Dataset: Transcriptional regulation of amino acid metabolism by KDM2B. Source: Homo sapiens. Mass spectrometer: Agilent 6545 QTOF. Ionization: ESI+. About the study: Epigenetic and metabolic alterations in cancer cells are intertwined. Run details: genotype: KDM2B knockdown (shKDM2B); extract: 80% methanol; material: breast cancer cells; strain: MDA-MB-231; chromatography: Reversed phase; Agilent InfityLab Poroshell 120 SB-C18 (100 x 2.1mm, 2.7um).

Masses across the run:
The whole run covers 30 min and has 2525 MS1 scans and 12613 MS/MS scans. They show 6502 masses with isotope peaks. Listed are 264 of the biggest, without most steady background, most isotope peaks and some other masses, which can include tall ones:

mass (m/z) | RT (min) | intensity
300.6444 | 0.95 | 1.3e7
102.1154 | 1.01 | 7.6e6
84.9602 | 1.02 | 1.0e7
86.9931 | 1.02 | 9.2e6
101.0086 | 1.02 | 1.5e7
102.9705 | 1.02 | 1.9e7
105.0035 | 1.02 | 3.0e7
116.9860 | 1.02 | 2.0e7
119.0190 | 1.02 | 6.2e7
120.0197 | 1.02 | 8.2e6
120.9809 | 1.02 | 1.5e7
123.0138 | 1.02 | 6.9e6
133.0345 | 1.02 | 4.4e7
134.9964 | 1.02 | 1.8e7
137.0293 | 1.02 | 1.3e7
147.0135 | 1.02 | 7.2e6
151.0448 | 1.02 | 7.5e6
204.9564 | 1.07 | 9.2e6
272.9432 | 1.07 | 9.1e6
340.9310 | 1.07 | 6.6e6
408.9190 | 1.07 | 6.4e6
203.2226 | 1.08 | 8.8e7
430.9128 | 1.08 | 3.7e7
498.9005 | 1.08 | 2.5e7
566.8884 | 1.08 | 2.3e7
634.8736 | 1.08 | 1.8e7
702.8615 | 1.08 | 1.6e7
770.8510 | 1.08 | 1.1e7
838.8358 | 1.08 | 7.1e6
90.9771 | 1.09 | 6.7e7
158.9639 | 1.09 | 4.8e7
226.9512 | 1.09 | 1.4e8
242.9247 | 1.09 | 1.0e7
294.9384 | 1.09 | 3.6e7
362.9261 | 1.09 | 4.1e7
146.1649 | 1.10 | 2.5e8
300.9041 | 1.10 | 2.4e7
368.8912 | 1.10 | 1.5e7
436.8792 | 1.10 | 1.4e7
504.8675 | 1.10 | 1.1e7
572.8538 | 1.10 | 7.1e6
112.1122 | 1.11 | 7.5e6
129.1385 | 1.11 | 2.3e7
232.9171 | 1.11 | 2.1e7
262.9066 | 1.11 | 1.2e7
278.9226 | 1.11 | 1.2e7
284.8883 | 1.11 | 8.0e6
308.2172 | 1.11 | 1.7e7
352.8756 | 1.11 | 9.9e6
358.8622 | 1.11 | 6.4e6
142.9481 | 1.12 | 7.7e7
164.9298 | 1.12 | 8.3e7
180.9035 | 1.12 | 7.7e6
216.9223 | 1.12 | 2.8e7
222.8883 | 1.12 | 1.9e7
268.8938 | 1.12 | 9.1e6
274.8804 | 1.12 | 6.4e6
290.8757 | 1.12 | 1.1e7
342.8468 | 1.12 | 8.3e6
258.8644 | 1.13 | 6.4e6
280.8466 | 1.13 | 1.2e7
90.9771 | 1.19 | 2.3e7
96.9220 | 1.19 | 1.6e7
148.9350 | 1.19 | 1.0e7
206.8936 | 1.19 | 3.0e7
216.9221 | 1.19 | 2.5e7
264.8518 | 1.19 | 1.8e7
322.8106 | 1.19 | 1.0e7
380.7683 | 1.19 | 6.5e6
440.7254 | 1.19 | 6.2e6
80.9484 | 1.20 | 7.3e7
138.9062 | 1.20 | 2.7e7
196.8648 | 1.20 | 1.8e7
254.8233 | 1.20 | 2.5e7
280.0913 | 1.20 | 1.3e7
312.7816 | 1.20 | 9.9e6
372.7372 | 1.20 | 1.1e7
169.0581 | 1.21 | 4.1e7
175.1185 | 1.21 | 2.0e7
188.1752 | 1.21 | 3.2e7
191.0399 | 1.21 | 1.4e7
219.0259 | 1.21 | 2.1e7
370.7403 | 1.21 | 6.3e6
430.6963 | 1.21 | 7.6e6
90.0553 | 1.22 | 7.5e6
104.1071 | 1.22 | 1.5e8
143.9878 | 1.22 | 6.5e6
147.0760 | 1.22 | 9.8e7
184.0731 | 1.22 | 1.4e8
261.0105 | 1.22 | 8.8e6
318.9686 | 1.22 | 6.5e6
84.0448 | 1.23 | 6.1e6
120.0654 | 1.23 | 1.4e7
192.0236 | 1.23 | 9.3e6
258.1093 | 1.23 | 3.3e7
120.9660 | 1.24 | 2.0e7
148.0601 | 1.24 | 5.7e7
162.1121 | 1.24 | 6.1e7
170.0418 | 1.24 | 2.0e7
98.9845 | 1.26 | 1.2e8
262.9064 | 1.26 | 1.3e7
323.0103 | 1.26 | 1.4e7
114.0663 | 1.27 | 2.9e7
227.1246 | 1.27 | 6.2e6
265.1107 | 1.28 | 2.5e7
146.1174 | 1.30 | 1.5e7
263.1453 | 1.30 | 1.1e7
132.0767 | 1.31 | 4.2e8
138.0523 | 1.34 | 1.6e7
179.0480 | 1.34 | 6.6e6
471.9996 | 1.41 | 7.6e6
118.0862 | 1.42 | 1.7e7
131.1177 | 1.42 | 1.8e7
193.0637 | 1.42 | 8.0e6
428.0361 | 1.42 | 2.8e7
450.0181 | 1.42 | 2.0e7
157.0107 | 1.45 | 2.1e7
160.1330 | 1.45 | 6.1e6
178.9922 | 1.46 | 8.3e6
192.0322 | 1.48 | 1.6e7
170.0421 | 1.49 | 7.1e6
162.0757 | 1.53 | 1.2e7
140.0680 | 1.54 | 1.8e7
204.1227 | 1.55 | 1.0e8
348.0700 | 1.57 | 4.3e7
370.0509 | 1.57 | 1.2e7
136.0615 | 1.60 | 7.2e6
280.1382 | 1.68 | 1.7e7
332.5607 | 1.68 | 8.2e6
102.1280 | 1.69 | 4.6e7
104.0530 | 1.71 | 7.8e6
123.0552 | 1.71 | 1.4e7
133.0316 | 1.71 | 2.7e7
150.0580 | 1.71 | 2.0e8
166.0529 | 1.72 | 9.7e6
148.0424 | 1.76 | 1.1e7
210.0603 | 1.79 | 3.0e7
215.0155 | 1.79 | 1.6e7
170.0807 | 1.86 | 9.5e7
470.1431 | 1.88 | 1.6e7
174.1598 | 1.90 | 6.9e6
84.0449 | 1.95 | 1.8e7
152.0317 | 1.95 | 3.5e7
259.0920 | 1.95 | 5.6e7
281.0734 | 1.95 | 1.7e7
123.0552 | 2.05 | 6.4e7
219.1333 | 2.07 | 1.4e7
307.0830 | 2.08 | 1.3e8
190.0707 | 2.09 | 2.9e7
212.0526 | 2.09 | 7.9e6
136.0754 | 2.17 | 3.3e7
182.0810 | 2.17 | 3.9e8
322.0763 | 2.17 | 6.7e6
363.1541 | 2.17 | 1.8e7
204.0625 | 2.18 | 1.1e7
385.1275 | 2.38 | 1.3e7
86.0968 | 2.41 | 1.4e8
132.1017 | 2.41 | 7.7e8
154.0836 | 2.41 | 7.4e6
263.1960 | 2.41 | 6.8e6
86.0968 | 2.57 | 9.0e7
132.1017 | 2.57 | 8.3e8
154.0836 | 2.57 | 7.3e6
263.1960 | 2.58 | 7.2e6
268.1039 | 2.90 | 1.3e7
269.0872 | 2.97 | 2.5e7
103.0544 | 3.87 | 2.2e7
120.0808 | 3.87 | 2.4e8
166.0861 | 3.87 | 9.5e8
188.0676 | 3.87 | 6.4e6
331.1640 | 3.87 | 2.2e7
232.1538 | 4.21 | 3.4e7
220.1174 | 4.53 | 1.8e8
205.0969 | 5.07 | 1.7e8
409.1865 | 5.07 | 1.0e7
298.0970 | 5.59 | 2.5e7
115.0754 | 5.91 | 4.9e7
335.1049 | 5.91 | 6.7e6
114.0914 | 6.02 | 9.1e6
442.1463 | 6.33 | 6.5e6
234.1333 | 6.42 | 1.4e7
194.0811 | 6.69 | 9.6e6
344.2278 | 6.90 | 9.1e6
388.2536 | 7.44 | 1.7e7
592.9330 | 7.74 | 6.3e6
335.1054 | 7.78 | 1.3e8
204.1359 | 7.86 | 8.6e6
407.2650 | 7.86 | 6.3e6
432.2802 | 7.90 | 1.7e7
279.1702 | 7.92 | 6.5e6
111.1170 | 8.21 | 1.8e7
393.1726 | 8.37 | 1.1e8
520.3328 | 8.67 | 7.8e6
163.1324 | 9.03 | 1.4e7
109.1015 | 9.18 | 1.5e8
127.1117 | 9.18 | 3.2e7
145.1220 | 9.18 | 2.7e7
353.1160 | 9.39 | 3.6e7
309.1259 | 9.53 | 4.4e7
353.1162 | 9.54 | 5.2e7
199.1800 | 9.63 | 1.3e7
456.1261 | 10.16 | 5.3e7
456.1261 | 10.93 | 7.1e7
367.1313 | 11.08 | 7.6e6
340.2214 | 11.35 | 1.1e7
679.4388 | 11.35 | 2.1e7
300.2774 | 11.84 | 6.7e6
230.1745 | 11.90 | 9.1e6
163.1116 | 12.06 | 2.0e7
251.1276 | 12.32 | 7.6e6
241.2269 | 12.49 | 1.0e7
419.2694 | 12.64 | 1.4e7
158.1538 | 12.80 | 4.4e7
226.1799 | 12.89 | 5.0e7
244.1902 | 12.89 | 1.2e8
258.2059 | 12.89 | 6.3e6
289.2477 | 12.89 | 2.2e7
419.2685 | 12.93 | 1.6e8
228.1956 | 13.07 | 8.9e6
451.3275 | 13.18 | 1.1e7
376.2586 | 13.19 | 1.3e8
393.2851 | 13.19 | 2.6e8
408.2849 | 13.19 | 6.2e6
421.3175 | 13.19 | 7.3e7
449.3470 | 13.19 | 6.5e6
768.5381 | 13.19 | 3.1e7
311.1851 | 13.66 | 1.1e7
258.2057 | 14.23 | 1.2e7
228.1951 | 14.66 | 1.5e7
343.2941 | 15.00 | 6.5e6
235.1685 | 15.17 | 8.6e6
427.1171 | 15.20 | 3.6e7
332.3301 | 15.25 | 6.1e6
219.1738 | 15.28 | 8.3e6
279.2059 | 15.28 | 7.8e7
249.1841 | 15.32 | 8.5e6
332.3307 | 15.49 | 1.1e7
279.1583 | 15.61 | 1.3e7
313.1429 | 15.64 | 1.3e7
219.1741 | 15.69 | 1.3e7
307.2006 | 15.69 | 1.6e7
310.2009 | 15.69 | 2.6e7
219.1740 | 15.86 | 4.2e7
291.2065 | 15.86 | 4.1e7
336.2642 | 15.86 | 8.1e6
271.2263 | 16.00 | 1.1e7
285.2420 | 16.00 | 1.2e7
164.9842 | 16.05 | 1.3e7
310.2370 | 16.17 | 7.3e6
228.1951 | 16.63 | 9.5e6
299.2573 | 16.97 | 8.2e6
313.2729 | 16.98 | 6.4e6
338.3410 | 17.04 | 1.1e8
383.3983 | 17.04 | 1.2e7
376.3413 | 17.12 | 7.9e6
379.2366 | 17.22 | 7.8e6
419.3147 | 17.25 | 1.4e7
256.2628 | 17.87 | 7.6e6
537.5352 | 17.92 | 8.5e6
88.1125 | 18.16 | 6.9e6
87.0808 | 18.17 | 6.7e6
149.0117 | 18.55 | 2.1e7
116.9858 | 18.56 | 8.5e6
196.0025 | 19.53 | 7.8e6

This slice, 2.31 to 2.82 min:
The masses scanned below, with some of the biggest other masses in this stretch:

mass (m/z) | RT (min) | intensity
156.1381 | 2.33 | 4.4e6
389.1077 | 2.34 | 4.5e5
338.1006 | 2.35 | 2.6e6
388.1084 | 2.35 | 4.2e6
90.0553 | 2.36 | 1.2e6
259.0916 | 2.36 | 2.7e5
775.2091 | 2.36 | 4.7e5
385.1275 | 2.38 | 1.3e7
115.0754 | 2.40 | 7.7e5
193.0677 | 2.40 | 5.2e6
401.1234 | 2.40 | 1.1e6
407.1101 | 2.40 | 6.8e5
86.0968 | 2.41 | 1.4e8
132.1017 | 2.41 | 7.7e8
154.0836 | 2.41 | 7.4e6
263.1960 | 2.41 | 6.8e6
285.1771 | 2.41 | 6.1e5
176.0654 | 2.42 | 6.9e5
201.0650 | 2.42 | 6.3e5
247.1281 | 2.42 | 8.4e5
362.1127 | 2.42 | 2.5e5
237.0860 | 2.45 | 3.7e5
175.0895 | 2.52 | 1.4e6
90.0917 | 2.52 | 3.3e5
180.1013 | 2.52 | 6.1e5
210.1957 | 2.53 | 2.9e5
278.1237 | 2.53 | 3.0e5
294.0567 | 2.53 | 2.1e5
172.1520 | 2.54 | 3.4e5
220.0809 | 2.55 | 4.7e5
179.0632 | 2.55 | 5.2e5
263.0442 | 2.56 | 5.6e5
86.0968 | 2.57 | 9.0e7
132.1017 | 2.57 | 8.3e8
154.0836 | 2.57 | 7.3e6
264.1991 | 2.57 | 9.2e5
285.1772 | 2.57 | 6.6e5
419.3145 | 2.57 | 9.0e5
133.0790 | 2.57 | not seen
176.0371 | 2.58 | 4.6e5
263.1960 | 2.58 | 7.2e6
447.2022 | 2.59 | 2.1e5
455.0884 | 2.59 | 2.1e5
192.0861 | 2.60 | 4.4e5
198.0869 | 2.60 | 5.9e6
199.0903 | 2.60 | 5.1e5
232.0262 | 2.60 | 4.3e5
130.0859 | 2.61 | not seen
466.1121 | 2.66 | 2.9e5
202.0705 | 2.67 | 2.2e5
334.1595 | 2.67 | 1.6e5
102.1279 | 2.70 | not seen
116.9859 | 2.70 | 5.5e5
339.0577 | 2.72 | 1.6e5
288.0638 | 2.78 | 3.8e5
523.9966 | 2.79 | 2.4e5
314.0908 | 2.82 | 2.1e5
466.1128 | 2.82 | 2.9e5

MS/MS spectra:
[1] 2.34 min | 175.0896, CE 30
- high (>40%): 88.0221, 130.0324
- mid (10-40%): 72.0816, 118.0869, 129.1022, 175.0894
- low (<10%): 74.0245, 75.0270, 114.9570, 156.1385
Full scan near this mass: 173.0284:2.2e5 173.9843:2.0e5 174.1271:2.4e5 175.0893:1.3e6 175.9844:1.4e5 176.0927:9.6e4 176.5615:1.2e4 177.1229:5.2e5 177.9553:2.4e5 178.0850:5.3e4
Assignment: Likely formula C7H14N2OS ([M+H]+, ion C7H15N2OS+).
Chance of each structure for C7H14N2OS [M+H]+:
- N,N-dimethylmorpholine-4-carbothioamide, CN(C)C(=S)N1CCOCC1: 0.36
- something else: 0.64
Assigned peaks:
- 175.0894 C7H15N2OS+ precursor
- 130.0324 C5H8NOS+ (loss of C2H7N)
- 129.1022 C6H13N2O+ (loss of CH2S)
- 88.0221 C3H6NS+ (loss of C4H9NO)
- 75.0270 C3H7S+
- 72.0816 C4H10N+

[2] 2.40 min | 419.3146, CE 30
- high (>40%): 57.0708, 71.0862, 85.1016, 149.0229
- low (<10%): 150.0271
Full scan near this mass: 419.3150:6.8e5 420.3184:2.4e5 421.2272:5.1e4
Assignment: Small ions: 85.1016 C6H13+, 71.0862 C5H11+. No formula scored well. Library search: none.

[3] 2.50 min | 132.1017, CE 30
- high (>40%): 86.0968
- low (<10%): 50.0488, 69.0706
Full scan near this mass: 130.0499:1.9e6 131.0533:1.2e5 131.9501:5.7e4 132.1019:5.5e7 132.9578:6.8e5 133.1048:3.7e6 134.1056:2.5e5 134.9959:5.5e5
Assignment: Likely formula C6H13NO2 ([M+H]+, ion C6H14NO2+).
Assigned peaks:
- 86.0968 C5H12N+ (loss of CH2O2)
- 69.0706 C5H9+ (loss of CH5NO2)

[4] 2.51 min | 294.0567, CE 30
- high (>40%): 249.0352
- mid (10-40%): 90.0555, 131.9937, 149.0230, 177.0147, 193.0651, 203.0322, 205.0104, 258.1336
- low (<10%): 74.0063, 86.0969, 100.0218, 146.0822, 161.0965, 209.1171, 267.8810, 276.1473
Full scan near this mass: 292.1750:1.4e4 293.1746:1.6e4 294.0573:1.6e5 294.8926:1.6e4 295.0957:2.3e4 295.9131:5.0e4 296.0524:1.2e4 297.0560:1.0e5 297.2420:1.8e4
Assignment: Small ions: 90.0555 C3H8NO2+, 86.0969 C5H12N+. No formula scored well. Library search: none.

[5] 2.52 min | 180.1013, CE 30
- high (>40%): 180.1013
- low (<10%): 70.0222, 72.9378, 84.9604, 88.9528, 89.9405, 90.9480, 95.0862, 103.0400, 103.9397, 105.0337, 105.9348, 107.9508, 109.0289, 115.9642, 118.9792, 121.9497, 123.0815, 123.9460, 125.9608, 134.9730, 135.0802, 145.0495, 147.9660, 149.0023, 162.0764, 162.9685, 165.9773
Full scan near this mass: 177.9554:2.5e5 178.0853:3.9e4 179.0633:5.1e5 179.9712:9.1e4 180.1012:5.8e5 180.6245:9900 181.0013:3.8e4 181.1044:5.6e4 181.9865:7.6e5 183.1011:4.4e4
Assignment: Small ions: 109.0289 C6H5O2+, 95.0862 C7H11+. No formula scored well. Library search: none.

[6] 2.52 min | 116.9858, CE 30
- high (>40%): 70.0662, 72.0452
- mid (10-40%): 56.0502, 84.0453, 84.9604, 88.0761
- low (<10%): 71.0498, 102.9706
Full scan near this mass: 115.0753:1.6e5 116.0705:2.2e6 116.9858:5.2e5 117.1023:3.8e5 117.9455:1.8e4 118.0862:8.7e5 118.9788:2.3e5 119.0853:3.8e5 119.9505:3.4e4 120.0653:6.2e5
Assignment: Neutral losses: CH4O to 84.9604. No formula scored well. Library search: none.

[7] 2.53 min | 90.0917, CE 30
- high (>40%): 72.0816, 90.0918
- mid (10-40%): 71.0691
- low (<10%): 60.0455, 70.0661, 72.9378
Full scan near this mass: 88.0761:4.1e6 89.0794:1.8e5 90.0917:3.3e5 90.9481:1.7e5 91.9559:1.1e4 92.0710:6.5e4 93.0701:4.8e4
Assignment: Likely formula C4H11NO ([M+H]+, ion C4H12NO+).
Chance of each structure for C4H11NO [M+H]+:
- Dimethylethanolamine, CN(C)CCO: 0.29
- 2-(ethylamino)ethanol, CCNCCO: 0.04
- something else: 0.67
Assigned peaks:
- 90.0918 C4H12NO+ precursor
- 72.0816 C4H10N+ (loss of H2O)
- 60.0455 C2H6NO+ (loss of C2H6)

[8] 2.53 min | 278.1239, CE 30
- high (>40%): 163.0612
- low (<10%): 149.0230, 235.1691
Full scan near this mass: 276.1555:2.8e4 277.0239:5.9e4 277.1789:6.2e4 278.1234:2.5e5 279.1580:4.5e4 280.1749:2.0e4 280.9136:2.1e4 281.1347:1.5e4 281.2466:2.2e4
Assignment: Likely Queuine, Nc1nc2[nH]cc(CNC3C=CC(O)C3O)c2c(=O)[nH]1 (C12H15N5O3, [M+H]+). Likely class: Pyrrolopyrimidines.
Chance of each structure for C12H15N5O3 [M+H]+:
- Queuine, Nc1nc2[nH]cc(CNC3C=CC(O)C3O)c2c(=O)[nH]1: 0.83
- something else: 0.17
Assigned peaks:
- 163.0612 C7H7N4O+

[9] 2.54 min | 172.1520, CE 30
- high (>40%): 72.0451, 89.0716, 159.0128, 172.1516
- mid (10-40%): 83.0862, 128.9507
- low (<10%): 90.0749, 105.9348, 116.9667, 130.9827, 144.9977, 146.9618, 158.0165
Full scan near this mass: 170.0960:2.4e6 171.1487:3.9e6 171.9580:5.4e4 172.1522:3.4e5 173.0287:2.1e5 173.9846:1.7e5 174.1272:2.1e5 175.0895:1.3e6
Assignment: [M+H]+ of C9H18N2O; best candidate, uncertain: 3-Cyclohexyl-1,1-dimethylurea, CN(C)C(=O)NC1CCCCC1. What was isolated is the M+1 isotope of that ion.

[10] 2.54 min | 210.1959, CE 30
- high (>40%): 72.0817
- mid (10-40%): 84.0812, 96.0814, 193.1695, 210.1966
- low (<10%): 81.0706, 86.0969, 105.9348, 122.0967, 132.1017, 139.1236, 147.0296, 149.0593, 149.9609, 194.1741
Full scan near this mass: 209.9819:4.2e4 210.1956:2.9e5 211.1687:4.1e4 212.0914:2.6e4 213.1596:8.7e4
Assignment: Likely formula C12H23N3 ([M+H]+, ion C12H24N3+).
Assigned peaks:
- 210.1966 C12H24N3+ precursor
- 139.1236 C8H15N2+ (loss of C4H9N)
- 122.0967 C8H12N+ (loss of C4H12N2)
- 96.0814 C6H10N+
- 84.0812 C5H10N+
- 81.0706 C6H9+
- 72.0817 C4H10N+

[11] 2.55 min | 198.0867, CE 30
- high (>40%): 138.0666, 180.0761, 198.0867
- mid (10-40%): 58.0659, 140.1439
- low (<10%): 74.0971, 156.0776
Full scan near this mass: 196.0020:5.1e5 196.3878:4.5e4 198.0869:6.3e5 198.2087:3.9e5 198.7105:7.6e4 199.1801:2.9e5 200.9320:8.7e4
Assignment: Likely formula C8H11N3O3 ([M+H]+, ion C8H12N3O3+).
Chance of each structure for C8H11N3O3 [M+H]+:
- 3-(2-acetamido-1H-imidazol-5-yl)propanoic acid, CC(=O)Nc1ncc(CCC(=O)O)[nH]1: 0.49
- something else: 0.51
Assigned peaks:
- 198.0867 C8H12N3O3+ precursor
- 138.0666 C6H8N3O+ (loss of C2H4O2)
- 58.0659 C3H8N+

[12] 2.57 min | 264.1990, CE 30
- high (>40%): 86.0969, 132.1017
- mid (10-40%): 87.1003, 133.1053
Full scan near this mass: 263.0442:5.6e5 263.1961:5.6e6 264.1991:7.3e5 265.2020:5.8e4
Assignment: Composition C12H27N2O4+; not identified further. What was isolated is the M+1 isotope of that ion.

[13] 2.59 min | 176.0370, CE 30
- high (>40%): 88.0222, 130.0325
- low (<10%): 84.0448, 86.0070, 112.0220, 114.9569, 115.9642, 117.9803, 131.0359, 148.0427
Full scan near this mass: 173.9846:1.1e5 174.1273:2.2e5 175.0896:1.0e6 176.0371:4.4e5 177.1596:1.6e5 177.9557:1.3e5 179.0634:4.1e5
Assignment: Composition C6H10NO3S+; not identified further.
Assigned peaks:
- 148.0427 C5H10NO2S+ (loss of CO)
- 130.0325 C5H8NOS+ (loss of CH2O2)
- 112.0220 C5H6NS+ (loss of CH2O2 + H2O)
- 88.0222 C3H6NS+ (loss of C3H4O3)
- 86.0070 C3H4NS+ (loss of C3H6O3)
- 84.0448 C4H6NO+ (loss of C2H4O2S)

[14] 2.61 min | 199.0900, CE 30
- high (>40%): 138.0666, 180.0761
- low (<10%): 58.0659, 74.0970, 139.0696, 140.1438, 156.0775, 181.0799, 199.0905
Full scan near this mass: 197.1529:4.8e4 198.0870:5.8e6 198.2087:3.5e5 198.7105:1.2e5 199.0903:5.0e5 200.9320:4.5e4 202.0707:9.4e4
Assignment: Likely formula C8H11N3O3 ([M+H]+, ion C8H12N3O3+). What was isolated is the M+1 isotope of that ion.

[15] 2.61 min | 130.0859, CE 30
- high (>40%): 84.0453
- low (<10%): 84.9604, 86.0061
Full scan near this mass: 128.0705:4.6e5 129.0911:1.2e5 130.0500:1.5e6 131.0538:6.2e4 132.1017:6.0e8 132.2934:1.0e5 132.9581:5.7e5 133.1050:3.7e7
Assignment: Likely formula C6H11NO2 ([M+H]+, ion C6H12NO2+).
Assigned peaks:
- 84.0453 C4H6NO+ (loss of C2H6O)

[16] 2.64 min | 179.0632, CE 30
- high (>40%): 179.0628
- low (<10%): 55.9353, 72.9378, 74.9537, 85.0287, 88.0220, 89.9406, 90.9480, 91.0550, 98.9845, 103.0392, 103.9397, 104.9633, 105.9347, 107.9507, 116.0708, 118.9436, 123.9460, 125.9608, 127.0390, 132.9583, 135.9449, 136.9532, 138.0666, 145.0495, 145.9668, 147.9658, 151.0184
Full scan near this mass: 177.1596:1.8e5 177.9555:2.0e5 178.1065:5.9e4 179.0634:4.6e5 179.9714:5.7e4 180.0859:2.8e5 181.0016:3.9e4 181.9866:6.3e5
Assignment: Likely inorganic or metal-containing ion. This scan alone may not settle the call.

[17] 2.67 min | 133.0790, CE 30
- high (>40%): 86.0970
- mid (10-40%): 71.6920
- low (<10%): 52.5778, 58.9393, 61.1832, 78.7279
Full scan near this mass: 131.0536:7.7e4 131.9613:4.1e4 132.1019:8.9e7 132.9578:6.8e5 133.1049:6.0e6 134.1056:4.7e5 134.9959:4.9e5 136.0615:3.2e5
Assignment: Likely formula C5H12N2S ([M+H]+, ion C5H13N2S+). This scan alone may not settle the call.
Chance of each structure for C5H12N2S [M+H]+:
- 2-(dimethylamino)propanethioamide, CC(C(N)=S)N(C)C: 0.21
- 3-propan-2-yl-1,2,5-thiadiazolidine, CC(C)C1CNSN1: 0.06
- 2-(ethylamino)propanethioamide, CCNC(C)C(N)=S: 0.06
- 2-(propan-2-ylamino)ethanethioamide, CC(C)NCC(N)=S: 0.03
- something else: 0.64
Assigned peaks:
- 86.0970 C5H12N+ (loss of HNS)

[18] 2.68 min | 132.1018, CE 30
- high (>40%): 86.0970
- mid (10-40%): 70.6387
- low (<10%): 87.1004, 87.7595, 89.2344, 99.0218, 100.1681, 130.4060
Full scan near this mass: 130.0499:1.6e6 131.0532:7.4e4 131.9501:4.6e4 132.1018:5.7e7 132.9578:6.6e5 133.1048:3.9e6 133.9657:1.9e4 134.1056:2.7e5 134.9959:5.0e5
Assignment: Likely formula C6H13NO2 ([M+H]+, ion C6H14NO2+). Likely class: Carboxylic acids and derivatives.
Assigned peaks:
- 86.0970 C5H12N+ (loss of CH2O2)

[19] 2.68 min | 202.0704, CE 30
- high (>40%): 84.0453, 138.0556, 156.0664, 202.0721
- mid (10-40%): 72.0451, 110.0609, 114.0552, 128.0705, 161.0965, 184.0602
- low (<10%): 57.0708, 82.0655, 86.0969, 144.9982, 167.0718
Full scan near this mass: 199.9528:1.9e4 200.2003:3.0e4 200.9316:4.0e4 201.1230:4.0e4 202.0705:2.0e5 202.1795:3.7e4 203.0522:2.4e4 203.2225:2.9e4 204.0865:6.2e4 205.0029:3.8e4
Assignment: Composition C8H12NO5+; not identified further.
Chance of each structure for C8H13NO6 [M+H-H2O]+:
- 2-(1-carboxyethylamino)pentanedioic acid, CC(NC(CCC(=O)O)C(=O)O)C(=O)O: 0.18
- something else: 0.82
Assigned peaks:
- 202.0721 C8H12NO5+ precursor
- 184.0602 C8H10NO4+ (loss of H2O)
- 156.0664 C7H10NO3+ (loss of CH2O2)
- 138.0556 C7H8NO2+ (loss of CH2O2 + H2O)
- 128.0705 C6H10NO2+ (loss of C2H2O3)
- 114.0552 C5H8NO2+ (loss of C3H4O3)
- 110.0609 C6H8NO+ (loss of C2H4O4)
- 86.0969 C5H12N+
- 84.0453 C4H6NO+
- 82.0655 C5H8N+
- 72.0451 C3H6NO+
- 57.0708 C4H9+

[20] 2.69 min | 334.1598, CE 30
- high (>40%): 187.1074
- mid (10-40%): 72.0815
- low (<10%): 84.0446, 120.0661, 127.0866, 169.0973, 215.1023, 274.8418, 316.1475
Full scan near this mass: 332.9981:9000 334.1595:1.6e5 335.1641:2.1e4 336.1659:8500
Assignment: Likely formula C13H23N3O7 ([M+H]+, ion C13H24N3O7+).
Chance of each structure for C13H23N3O7 [M+H]+:
- Asp-Val-Thr, CC(C)C(NC(=O)C(N)CC(=O)O)C(=O)NC(C(=O)O)C(C)O: 0.48
- something else: 0.52
Assigned peaks:
- 187.1074 C8H15N2O3+
- 127.0866 C6H11N2O+
- 120.0661 C4H10NO3+
- 72.0815 C4H10N+

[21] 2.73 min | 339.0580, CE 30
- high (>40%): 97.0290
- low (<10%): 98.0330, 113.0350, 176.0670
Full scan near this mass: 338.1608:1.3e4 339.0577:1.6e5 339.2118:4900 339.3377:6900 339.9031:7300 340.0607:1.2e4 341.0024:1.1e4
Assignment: Ion formula probably C10H16N2O9P+.
Chance of each structure for C10H15N2O9P [M+H]+:
- Cc1cn(C2OC(COP(=O)(O)O)C(O)C2O)c(=O)nc1O: 0.13
- Cc1cc(=O)[nH]c(=O)n1C1OC(COP(=O)(O)O)C(O)C1O: 0.06
- something else: 0.81
Assigned peaks:
- 113.0350 C4H5N2O2+
- 97.0290 C5H5O2+

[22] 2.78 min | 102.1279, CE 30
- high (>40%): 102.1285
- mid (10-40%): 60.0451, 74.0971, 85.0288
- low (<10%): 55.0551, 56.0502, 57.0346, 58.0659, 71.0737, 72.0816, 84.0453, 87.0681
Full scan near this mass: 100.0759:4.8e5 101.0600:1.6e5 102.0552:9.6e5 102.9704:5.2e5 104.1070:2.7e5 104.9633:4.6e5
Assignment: Likely formula C6H15N ([M+H]+, ion C6H16N+).

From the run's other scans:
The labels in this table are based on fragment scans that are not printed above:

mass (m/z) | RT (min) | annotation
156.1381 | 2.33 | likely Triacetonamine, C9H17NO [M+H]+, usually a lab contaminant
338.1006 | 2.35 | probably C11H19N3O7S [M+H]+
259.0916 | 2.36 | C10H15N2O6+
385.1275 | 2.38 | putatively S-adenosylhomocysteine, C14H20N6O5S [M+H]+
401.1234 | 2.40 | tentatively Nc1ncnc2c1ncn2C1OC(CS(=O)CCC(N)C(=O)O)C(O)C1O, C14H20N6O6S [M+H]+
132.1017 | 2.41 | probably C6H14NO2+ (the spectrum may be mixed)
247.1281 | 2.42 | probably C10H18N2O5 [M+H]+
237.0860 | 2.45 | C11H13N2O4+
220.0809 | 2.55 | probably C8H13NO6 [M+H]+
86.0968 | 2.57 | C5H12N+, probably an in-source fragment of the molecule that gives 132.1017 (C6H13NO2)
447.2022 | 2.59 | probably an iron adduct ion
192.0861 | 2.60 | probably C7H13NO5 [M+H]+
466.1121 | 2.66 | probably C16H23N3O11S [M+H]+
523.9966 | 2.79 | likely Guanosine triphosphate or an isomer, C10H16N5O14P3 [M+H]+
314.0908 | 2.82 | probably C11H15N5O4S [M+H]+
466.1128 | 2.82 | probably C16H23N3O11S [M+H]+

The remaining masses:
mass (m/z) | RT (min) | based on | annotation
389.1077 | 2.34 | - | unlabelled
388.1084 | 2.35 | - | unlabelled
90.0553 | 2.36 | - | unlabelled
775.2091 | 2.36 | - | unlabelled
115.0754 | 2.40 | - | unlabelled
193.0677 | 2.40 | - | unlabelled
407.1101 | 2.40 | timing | probably [M+Na]+ of the molecule that gives 385.1275 (putatively S-adenosylhomocysteine)
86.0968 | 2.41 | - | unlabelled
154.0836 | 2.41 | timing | probably [M+Na]+ of the molecule that gives 132.1017 (C6H13NO2)
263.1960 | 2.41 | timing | probably [2M+H]+ of the molecule that gives 132.1017 (C6H13NO2)
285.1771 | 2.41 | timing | probably [2M+Na]+ of the molecule that gives 132.1017 (C6H13NO2)
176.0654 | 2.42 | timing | probably [M+2Na-H]+ of the molecule that gives 132.1017 (C6H13NO2)
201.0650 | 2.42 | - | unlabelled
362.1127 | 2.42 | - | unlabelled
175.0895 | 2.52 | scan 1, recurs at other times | probably C7H14N2OS [M+H]+ (perhaps background, or a peak's tail)
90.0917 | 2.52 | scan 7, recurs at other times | probably C4H11NO [M+H]+ (perhaps background, or a peak's tail)
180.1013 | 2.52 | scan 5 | unlabelled
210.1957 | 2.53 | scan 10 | probably C12H23N3 [M+H]+
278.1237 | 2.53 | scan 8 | likely Queuine, C12H15N5O3 [M+H]+
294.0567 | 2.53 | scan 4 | unlabelled
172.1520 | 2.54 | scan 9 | perhaps an isotope peak of C9H19N2O+
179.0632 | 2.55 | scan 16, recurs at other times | probably an inorganic or metal-containing ion (perhaps background, or a peak's tail)
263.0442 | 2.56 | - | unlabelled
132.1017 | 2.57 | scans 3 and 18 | probably C6H13NO2 [M+H]+
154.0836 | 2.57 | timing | probably [M+Na]+ of the molecule that gives 132.1017 (C6H13NO2)
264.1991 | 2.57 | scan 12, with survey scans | probably an isotope peak of 263.1960
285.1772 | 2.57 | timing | probably [2M+Na]+ of the molecule that gives 132.1017 (C6H13NO2)
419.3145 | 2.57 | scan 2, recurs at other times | unlabelled (perhaps background, or a peak's tail)
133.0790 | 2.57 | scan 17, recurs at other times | probably C5H12N2S [M+H]+ (not in the survey scan, so doubtful) (perhaps background, or a peak's tail)
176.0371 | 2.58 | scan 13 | C6H10NO3S+
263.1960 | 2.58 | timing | probably [2M+H]+ of the molecule that gives 132.1017 (C6H13NO2)
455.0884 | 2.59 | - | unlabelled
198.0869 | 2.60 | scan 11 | probably C8H11N3O3 [M+H]+
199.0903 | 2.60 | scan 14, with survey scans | probably an isotope peak of 198.0869
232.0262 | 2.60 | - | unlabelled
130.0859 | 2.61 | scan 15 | probably C6H11NO2 [M+H]+ (not in the survey scan, so doubtful)
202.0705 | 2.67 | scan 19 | C8H12NO5+
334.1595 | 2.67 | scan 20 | probably C13H23N3O7 [M+H]+
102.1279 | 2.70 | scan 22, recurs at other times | probably C6H15N [M+H]+ (not in the survey scan, so doubtful) (perhaps background, or a peak's tail)
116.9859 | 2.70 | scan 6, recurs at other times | unlabelled (perhaps background, or a peak's tail)
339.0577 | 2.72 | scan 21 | tentatively C10H16N2O9P+
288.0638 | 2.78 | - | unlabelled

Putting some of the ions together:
- At 2.38 min, 2 masses probably come from one molecule, putatively S-adenosylhomocysteine (C14H20N6O5S): 385.1275 [M+H]+ and 407.1101 [M+Na]+.
- At 2.41 min, 5 masses probably come from one molecule, C6H13NO2: 132.1017 [M+H]+, 154.0836 [M+Na]+, 176.0654 [M+2Na-H]+, 263.1960 [2M+H]+ and 285.1771 [2M+Na]+.
- At 2.57 min, 5 masses probably come from one molecule, C6H13NO2: 132.1017 [M+H]+, 154.0836 [M+Na]+, 263.1960 [2M+H]+, 285.1772 [2M+Na]+ and 86.0968 fragment.